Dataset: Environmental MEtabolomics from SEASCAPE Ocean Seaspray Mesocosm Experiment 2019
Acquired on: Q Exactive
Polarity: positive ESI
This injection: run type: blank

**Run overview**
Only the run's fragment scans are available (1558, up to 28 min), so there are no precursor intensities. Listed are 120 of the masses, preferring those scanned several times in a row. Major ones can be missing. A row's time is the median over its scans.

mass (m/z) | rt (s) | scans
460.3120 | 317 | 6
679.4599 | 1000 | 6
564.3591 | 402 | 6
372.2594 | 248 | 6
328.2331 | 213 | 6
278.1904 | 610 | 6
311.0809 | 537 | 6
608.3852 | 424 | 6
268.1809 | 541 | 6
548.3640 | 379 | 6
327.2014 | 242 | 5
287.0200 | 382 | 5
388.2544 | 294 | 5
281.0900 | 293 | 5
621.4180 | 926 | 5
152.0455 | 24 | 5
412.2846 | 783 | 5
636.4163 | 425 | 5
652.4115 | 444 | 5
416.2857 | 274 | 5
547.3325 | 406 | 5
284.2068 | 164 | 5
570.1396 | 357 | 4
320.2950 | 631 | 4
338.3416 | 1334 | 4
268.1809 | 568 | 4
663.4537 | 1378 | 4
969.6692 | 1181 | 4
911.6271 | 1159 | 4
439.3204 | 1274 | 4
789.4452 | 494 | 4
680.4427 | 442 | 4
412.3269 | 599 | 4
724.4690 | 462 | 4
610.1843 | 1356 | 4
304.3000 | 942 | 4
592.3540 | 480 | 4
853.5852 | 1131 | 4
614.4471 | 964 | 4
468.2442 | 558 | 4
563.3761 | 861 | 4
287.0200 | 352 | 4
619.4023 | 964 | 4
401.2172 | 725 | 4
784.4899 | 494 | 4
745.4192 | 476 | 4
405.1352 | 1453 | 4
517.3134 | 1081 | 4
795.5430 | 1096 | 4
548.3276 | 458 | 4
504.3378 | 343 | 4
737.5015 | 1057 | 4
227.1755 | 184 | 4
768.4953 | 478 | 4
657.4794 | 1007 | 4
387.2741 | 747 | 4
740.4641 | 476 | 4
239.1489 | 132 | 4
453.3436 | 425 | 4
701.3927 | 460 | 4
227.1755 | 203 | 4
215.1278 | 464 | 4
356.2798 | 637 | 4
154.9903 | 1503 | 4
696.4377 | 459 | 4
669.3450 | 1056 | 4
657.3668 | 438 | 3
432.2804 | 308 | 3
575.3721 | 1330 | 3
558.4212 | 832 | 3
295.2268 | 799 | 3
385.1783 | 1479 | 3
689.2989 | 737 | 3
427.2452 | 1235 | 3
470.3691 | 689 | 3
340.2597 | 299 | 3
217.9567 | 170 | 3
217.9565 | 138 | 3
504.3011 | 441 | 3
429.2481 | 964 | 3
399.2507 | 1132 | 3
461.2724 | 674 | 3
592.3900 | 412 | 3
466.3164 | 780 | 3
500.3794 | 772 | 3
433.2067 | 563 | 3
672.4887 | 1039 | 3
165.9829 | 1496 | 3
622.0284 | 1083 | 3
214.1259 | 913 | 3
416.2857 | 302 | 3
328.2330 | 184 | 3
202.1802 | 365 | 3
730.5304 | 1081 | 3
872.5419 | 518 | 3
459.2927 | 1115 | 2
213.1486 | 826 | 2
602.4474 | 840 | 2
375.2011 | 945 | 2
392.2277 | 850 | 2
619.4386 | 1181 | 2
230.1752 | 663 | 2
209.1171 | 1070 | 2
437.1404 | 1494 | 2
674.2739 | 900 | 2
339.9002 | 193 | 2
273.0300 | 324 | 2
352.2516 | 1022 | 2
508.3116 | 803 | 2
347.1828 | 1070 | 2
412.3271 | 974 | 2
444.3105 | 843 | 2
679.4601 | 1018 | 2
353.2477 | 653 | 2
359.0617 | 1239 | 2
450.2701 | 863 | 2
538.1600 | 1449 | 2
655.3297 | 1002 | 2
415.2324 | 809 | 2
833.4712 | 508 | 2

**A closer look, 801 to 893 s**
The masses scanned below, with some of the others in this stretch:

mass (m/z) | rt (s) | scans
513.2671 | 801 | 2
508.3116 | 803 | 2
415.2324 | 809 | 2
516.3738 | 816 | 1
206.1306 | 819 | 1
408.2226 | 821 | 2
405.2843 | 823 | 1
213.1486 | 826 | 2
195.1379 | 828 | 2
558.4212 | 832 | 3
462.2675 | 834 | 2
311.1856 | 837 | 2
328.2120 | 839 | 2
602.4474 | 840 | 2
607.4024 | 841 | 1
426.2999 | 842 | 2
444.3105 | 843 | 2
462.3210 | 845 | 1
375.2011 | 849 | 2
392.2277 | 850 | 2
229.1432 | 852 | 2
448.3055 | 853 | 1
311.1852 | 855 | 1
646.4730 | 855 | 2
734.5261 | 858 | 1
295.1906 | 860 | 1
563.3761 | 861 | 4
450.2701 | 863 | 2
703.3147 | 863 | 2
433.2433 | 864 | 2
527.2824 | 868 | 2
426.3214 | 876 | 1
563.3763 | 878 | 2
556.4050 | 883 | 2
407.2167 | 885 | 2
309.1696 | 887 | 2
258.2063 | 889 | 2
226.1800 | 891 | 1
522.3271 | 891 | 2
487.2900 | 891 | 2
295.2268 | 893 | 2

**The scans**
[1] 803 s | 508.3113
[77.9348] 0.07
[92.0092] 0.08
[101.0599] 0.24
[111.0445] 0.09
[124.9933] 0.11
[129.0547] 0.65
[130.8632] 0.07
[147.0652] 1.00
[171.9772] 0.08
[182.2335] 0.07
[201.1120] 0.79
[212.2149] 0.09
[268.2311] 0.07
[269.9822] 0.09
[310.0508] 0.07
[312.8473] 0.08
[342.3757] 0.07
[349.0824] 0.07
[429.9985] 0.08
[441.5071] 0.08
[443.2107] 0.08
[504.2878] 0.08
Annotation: C24H46NO10+; most likely C24H42O10 as [M+NH4]+. No structure assigned. This ion alone may not settle the call.
Fragment ions:
  101.0599 C5H9O2+
  111.0445 C6H7O2+
  129.0547 C6H9O3+
  147.0652 C6H11O4+
  201.1120 C10H17O4+

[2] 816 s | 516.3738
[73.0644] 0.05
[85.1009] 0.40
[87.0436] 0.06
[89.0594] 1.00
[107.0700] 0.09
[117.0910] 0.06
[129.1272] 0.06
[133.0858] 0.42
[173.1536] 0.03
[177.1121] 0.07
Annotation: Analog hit: Polidocanol | CCCCCCCCCCCCOCCOCCOCCOCCOCCOCCOCCOCCOCCO | [M+NH4]+ | delta -84.0939 | -C6H12. Formula C24H50O10, [M+NH4]+. Treat the relationship as a lead only.
Fragment ions:
  73.0644 C4H9O+
  85.1009 C6H13+
  87.0436 C4H7O2+
  89.0594 C4H9O2+
  107.0700 C4H11O3+
  117.0910 C6H13O2+
  129.1272 C8H17O+
  133.0858 C6H13O3+
  173.1536 C10H21O2+
  177.1121 C8H17O4+

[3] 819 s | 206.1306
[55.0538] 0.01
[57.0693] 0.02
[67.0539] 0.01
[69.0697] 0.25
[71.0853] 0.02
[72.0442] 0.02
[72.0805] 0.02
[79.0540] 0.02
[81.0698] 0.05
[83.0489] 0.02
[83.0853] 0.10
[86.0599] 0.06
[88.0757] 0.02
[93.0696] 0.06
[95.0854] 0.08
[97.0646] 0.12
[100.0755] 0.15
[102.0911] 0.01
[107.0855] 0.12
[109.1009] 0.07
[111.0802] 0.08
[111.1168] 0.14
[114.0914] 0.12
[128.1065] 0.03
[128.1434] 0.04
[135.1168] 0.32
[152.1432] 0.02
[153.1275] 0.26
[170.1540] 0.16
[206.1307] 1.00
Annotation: Tentative composition C10H21ClNO+.
Fragment ions:
  57.0693 C4H9+
  67.0539 C5H7+
  69.0697 C5H9+
  71.0853 C5H11+
  72.0442 C3H6NO+
  72.0805 C4H10N+
  79.0540 C6H7+
  81.0698 C6H9+
  83.0489 C5H7O+
  83.0853 C6H11+
  86.0599 C4H8NO+
  88.0757 C4H10NO+
  93.0696 C7H9+
  95.0854 C7H11+
  97.0646 C6H9O+
  100.0755 C5H10NO+
  107.0855 C8H11+
  109.1009 C8H13+
  111.0802 C7H11O+
  111.1168 C8H15+
  114.0914 C6H12NO+
  128.1065 C7H14NO+
  128.1434 C8H18N+
  152.1432 C10H18N+
  170.1540 C10H20NO+
  206.1307 C10H21ClNO+ (precursor)

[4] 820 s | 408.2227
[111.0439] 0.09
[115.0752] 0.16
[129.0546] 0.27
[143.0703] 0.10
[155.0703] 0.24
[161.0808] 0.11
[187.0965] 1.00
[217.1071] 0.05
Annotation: C18H34NO9+; most likely C18H30O9 as [M+NH4]+. No structure assigned.
Fragment ions:
  111.0439 C6H7O2+
  115.0752 C6H11O2+
  129.0546 C6H9O3+
  143.0703 C7H11O3+
  155.0703 C8H11O3+
  161.0808 C7H13O4+
  187.0965 C9H15O4+
  217.1071 C10H17O5+
Possible structures for C18H30O9 [M+NH4]+ (probability):
  COC(=O)CCCCC(=O)OCCOCCOC(=O)CCCCC(=O)OC (in silico) (16%)
  CCCC(C(=O)OC)C(=O)OCCOCCOC(=O)C(CCC)C(=O)OC (5%)
  COC(=O)C(C(=O)OCCOCCOC(=O)C(C(=O)OC)C(C)C)C(C)C (5%)
  not listed (74%)

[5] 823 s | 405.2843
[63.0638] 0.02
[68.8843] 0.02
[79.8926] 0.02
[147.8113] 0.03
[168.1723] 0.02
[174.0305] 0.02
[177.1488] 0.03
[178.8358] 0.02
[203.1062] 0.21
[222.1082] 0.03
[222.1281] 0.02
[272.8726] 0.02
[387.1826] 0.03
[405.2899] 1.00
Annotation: Tentative formulas, best first: C21H41O7+ 0.10. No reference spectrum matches.

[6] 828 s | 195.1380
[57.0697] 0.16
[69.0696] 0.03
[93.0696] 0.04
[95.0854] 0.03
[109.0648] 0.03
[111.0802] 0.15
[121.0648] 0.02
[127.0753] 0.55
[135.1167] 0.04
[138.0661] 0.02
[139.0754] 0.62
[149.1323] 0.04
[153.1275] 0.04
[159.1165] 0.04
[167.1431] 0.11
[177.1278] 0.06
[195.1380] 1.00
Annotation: The ion is C12H19O2+.
Fragment ions:
  57.0697 C4H9+
  69.0696 C5H9+
  93.0696 C7H9+
  95.0854 C7H11+
  109.0648 C7H9O+
  111.0802 C7H11O+
  127.0753 C7H11O2+
  135.1167 C10H15+
  139.0754 C8H11O2+
  149.1323 C11H17+
  153.1275 C10H17O+
  159.1165 C12H15+
  167.1431 C11H19O+
  177.1278 C12H17O+
  195.1380 C12H19O2+ (precursor)

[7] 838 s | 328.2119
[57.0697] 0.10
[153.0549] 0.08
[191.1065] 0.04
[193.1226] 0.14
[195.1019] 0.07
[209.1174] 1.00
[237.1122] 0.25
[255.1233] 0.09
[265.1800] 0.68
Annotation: C17H30NO5+; most likely C17H26O5 as [M+NH4]+. No structure assigned.
Fragment ions:
  57.0697 C4H9+
  153.0549 C8H9O3+
  193.1226 C12H17O2+
  195.1019 C11H15O3+
  209.1174 C12H17O3+
  255.1233 C13H19O5+
  265.1800 C16H25O3+

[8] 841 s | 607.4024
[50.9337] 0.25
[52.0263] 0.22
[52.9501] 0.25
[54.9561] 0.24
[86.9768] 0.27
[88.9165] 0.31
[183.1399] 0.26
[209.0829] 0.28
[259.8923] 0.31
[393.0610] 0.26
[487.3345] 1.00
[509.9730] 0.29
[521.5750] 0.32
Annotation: The ion is C29H60NaO11+. This ion alone may not settle the call.

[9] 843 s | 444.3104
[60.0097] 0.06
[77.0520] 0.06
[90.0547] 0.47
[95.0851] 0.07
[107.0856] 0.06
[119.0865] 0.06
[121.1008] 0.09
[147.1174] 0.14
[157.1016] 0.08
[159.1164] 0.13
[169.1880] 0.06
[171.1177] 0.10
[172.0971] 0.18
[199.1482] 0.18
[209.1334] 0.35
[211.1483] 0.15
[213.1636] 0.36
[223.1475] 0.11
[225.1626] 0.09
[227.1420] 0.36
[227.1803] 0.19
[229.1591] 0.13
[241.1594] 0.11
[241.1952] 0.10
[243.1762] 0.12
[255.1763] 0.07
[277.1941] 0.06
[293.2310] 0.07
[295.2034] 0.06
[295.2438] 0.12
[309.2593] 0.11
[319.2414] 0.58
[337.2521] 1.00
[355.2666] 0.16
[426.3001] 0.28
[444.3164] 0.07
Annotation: The ion is C27H42NO4+.
Fragment ions:
  90.0547 C3H8NO2+
  95.0851 C7H11+
  107.0856 C8H11+
  121.1008 C9H13+
  147.1174 C11H15+
  157.1016 C12H13+
  159.1164 C12H15+
  171.1177 C13H15+
  172.0971 C8H14NO3+
  199.1482 C15H19+
  209.1334 C16H17+
  211.1483 C16H19+
  213.1636 C16H21+
  223.1475 C17H19+
  227.1803 C17H23+
  229.1591 C16H21O+
  241.1594 C17H21O+
  241.1952 C18H25+
  319.2414 C24H31+
  337.2521 C24H33O+
  426.3001 C27H40NO3+

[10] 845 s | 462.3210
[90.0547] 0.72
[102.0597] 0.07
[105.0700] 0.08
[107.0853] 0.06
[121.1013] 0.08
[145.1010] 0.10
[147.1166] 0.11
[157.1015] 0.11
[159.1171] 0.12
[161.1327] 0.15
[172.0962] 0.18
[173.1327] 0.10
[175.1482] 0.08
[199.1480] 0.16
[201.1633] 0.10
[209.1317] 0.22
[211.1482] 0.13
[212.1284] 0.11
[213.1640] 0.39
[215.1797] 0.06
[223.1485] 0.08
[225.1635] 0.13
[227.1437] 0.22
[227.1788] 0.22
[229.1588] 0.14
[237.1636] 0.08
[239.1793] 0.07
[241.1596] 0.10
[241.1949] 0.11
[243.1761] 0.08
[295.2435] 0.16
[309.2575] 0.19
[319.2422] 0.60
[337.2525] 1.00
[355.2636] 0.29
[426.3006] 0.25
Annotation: The ion is C27H44NO5+.
Fragment ions:
  90.0547 C3H8NO2+
  105.0700 C8H9+
  107.0853 C8H11+
  121.1013 C9H13+
  145.1010 C11H13+
  147.1166 C11H15+
  157.1015 C12H13+
  159.1171 C12H15+
  161.1327 C12H17+
  172.0962 C8H14NO3+
  173.1327 C13H17+
  175.1482 C13H19+
  199.1480 C15H19+
  201.1633 C15H21+
  209.1317 C16H17+
  211.1482 C16H19+
  212.1284 C11H18NO3+
  213.1640 C16H21+
  215.1797 C16H23+
  223.1485 C17H19+
  225.1635 C17H21+
  227.1437 C16H19O+
  227.1788 C17H23+
  229.1588 C16H21O+
  237.1636 C18H21+
  239.1793 C18H23+
  241.1596 C17H21O+
  241.1949 C18H25+
  309.2575 C23H33+
  319.2422 C24H31+
  337.2525 C24H33O+
  355.2636 C24H35O2+
  426.3006 C27H40NO3+

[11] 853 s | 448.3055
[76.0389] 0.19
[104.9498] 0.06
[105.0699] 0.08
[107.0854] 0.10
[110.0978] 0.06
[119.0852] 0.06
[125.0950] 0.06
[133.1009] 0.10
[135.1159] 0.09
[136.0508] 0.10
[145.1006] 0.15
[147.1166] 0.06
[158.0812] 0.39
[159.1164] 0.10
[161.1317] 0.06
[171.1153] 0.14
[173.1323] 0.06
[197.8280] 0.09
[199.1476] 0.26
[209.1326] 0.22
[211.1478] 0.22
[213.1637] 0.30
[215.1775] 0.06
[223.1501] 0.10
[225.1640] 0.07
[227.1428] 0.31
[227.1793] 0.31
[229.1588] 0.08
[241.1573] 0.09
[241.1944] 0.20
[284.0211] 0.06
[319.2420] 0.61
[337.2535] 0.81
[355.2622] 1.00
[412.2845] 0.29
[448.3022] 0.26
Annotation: The ion is C26H42NO5+.
Fragment ions:
  76.0389 C2H6NO2+
  105.0699 C8H9+
  107.0854 C8H11+
  119.0852 C9H11+
  133.1009 C10H13+
  135.1159 C10H15+
  145.1006 C11H13+
  147.1166 C11H15+
  158.0812 C7H12NO3+
  159.1164 C12H15+
  161.1317 C12H17+
  173.1323 C13H17+
  199.1476 C15H19+
  209.1326 C16H17+
  211.1478 C16H19+
  213.1637 C16H21+
  225.1640 C17H21+
  227.1428 C16H19O+
  227.1793 C17H23+
  229.1588 C16H21O+
  241.1944 C18H25+
  319.2420 C24H31+
  337.2535 C24H33O+
  355.2622 C24H35O2+
  412.2845 C26H38NO3+
  448.3022 C26H42NO5+ (precursor)

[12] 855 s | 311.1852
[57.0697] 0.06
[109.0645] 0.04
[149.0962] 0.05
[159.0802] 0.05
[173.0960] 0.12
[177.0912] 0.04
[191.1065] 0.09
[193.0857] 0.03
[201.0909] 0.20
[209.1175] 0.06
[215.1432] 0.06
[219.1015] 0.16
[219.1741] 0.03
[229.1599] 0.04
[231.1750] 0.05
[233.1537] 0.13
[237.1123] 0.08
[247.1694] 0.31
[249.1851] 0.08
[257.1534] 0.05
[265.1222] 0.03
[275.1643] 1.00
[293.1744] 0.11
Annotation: The ion is C17H27O5+.
Fragment ions:
  57.0697 C4H9+
  109.0645 C7H9O+
  149.0962 C10H13O+
  159.0802 C11H11O+
  191.1065 C12H15O2+
  209.1175 C12H17O3+
  215.1432 C15H19O+
  231.1750 C16H23O+
  233.1537 C15H21O2+
  237.1123 C13H17O4+
  247.1694 C16H23O2+
  249.1851 C16H25O2+
  257.1534 C17H21O2+
  275.1643 C17H23O3+
  293.1744 C17H25O4+

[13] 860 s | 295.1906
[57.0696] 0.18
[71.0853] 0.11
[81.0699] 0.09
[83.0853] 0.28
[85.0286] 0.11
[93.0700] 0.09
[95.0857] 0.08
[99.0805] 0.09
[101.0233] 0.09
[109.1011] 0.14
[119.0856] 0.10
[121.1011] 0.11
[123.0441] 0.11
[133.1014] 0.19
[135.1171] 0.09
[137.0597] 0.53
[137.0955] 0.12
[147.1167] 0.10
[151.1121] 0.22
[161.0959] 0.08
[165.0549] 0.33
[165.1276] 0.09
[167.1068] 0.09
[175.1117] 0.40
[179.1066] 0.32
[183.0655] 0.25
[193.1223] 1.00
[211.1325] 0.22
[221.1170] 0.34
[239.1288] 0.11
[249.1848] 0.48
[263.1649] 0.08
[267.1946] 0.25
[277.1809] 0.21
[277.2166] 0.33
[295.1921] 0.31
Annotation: The ion is C17H27O4+.
Fragment ions:
  57.0696 C4H9+
  71.0853 C5H11+
  81.0699 C6H9+
  83.0853 C6H11+
  85.0286 C4H5O2+
  93.0700 C7H9+
  95.0857 C7H11+
  99.0805 C6H11O+
  101.0233 C4H5O3+
  109.1011 C8H13+
  119.0856 C9H11+
  121.1011 C9H13+
  123.0441 C7H7O2+
  133.1014 C10H13+
  135.1171 C10H15+
  137.0597 C8H9O2+
  137.0955 C9H13O+
  147.1167 C11H15+
  151.1121 C10H15O+
  161.0959 C11H13O+
  165.0549 C9H9O3+
  165.1276 C11H17O+
  167.1068 C10H15O2+
  175.1117 C12H15O+
  179.1066 C11H15O2+
  183.0655 C9H11O4+
  193.1223 C12H17O2+
  211.1325 C12H19O3+
  221.1170 C13H17O3+
  249.1848 C16H25O2+
  263.1649 C16H23O3+
  267.1946 C16H27O3+
  295.1921 C17H27O4+ (precursor)

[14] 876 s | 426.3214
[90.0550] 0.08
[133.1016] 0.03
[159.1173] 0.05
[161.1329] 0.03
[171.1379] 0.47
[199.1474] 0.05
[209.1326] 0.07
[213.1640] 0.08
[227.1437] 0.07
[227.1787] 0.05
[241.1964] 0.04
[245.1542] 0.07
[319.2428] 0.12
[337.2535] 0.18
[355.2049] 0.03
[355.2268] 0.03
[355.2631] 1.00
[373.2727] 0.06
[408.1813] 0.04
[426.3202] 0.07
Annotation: The ion is C24H44NO5+. Class: Steroids and steroid derivatives.
Fragment ions:
  159.1173 C12H15+
  171.1379 C10H19O2+
  199.1474 C15H19+
  209.1326 C16H17+
  213.1640 C16H21+
  227.1437 C16H19O+
  227.1787 C17H23+
  337.2535 C24H33O+
  355.2631 C24H35O2+
  373.2727 C24H37O3+
  426.3202 C24H44NO5+ (precursor)

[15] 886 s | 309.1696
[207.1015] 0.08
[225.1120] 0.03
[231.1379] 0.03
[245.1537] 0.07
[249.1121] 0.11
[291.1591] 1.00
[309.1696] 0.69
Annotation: Level 3: related to the [M+H]+ ion of Hydroxy-spiciferinone, CCC1(C)C(=O)C=C2C(C)=C(C)OCC2(O)C1=O, with +C3H6O (+58.0419 Da). Likely C17H24O5, observed as [M+H]+. The link is tentative.
Fragment ions:
  207.1015 C12H15O3+
  225.1120 C12H17O4+
  231.1379 C15H19O2+
  245.1537 C16H21O2+
  249.1121 C14H17O4+
  291.1591 C17H23O4+
  309.1696 C17H25O5+ (precursor)

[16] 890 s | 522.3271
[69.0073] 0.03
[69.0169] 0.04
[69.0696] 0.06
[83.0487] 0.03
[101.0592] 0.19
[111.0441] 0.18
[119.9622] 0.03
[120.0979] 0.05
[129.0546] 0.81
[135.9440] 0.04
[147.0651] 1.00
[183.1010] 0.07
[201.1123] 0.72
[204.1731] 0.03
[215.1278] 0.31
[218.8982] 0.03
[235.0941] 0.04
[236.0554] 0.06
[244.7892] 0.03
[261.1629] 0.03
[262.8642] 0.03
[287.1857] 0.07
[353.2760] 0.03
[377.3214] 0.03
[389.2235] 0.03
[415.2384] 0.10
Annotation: C25H48NO10+; most likely C25H44O10 as [M+NH4]+. No structure assigned.
Fragment ions:
  69.0696 C5H9+
  101.0592 C5H9O2+
  111.0441 C6H7O2+
  129.0546 C6H9O3+
  147.0651 C6H11O4+
  183.1010 C10H15O3+
  201.1123 C10H17O4+
  215.1278 C11H19O4+
  236.0554 C11H10NO5+
  287.1857 C15H27O5+

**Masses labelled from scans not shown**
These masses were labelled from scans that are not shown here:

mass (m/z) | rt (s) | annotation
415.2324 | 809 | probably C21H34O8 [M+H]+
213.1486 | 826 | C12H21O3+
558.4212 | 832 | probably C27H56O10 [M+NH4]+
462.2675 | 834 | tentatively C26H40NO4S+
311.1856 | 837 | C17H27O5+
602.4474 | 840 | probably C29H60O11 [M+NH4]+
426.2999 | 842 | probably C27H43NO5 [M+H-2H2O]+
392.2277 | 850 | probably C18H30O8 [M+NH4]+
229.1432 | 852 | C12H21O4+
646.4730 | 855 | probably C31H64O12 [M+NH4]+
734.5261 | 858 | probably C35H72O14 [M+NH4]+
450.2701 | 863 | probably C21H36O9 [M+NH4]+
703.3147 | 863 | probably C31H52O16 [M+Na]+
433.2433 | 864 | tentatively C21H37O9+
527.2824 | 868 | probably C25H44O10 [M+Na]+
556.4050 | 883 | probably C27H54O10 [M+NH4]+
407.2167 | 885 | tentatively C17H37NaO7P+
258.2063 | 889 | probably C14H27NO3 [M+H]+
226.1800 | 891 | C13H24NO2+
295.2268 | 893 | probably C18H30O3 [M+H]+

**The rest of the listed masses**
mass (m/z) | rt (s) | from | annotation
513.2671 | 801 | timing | probably [M+Na]+ of the molecule that gives 508.3116 (C24H42O10)
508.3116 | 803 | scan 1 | probably C24H42O10 [M+NH4]+
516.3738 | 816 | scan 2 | probably C24H50O10 [M+NH4]+
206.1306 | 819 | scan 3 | tentatively C10H21ClNO+
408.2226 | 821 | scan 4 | probably C18H30O9 [M+NH4]+
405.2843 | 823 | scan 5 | unassigned
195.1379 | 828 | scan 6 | C12H19O2+
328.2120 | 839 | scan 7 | probably C17H26O5 [M+NH4]+
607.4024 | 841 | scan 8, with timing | probably [M+Na]+ of the molecule that gives 602.4474 (C29H60O11)
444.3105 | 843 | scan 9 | C27H42NO4+
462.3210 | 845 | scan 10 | C27H44NO5+
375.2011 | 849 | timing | probably [M+H]+ of the molecule that gives 392.2277 (C18H30O8)
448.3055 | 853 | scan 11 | C26H42NO5+
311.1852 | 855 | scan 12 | C17H27O5+
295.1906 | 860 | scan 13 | C17H27O4+
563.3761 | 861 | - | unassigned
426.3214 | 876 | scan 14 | C24H44NO5+
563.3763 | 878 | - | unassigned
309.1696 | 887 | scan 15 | probably C17H24O5 [M+H]+
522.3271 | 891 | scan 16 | probably C25H44O10 [M+NH4]+
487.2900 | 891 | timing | probably [M+H-H2O]+ of the molecule that gives 522.3271 (C25H44O10)

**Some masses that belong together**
- At 803 s, 2 masses probably come from one molecule, C24H42O10: 508.3116 [M+NH4]+ and 513.2671 [M+Na]+.
- At 840 s, 2 masses probably come from one molecule, C29H60O11: 602.4474 [M+NH4]+ and 607.4024 [M+Na]+.
- At 850 s, 2 masses probably come from one molecule, C18H30O8: 392.2277 [M+NH4]+ and 375.2011 [M+H]+.
- At 891 s, 2 masses probably come from one molecule, C25H44O10: 522.3271 [M+NH4]+ and 487.2900 [M+H-H2O]+.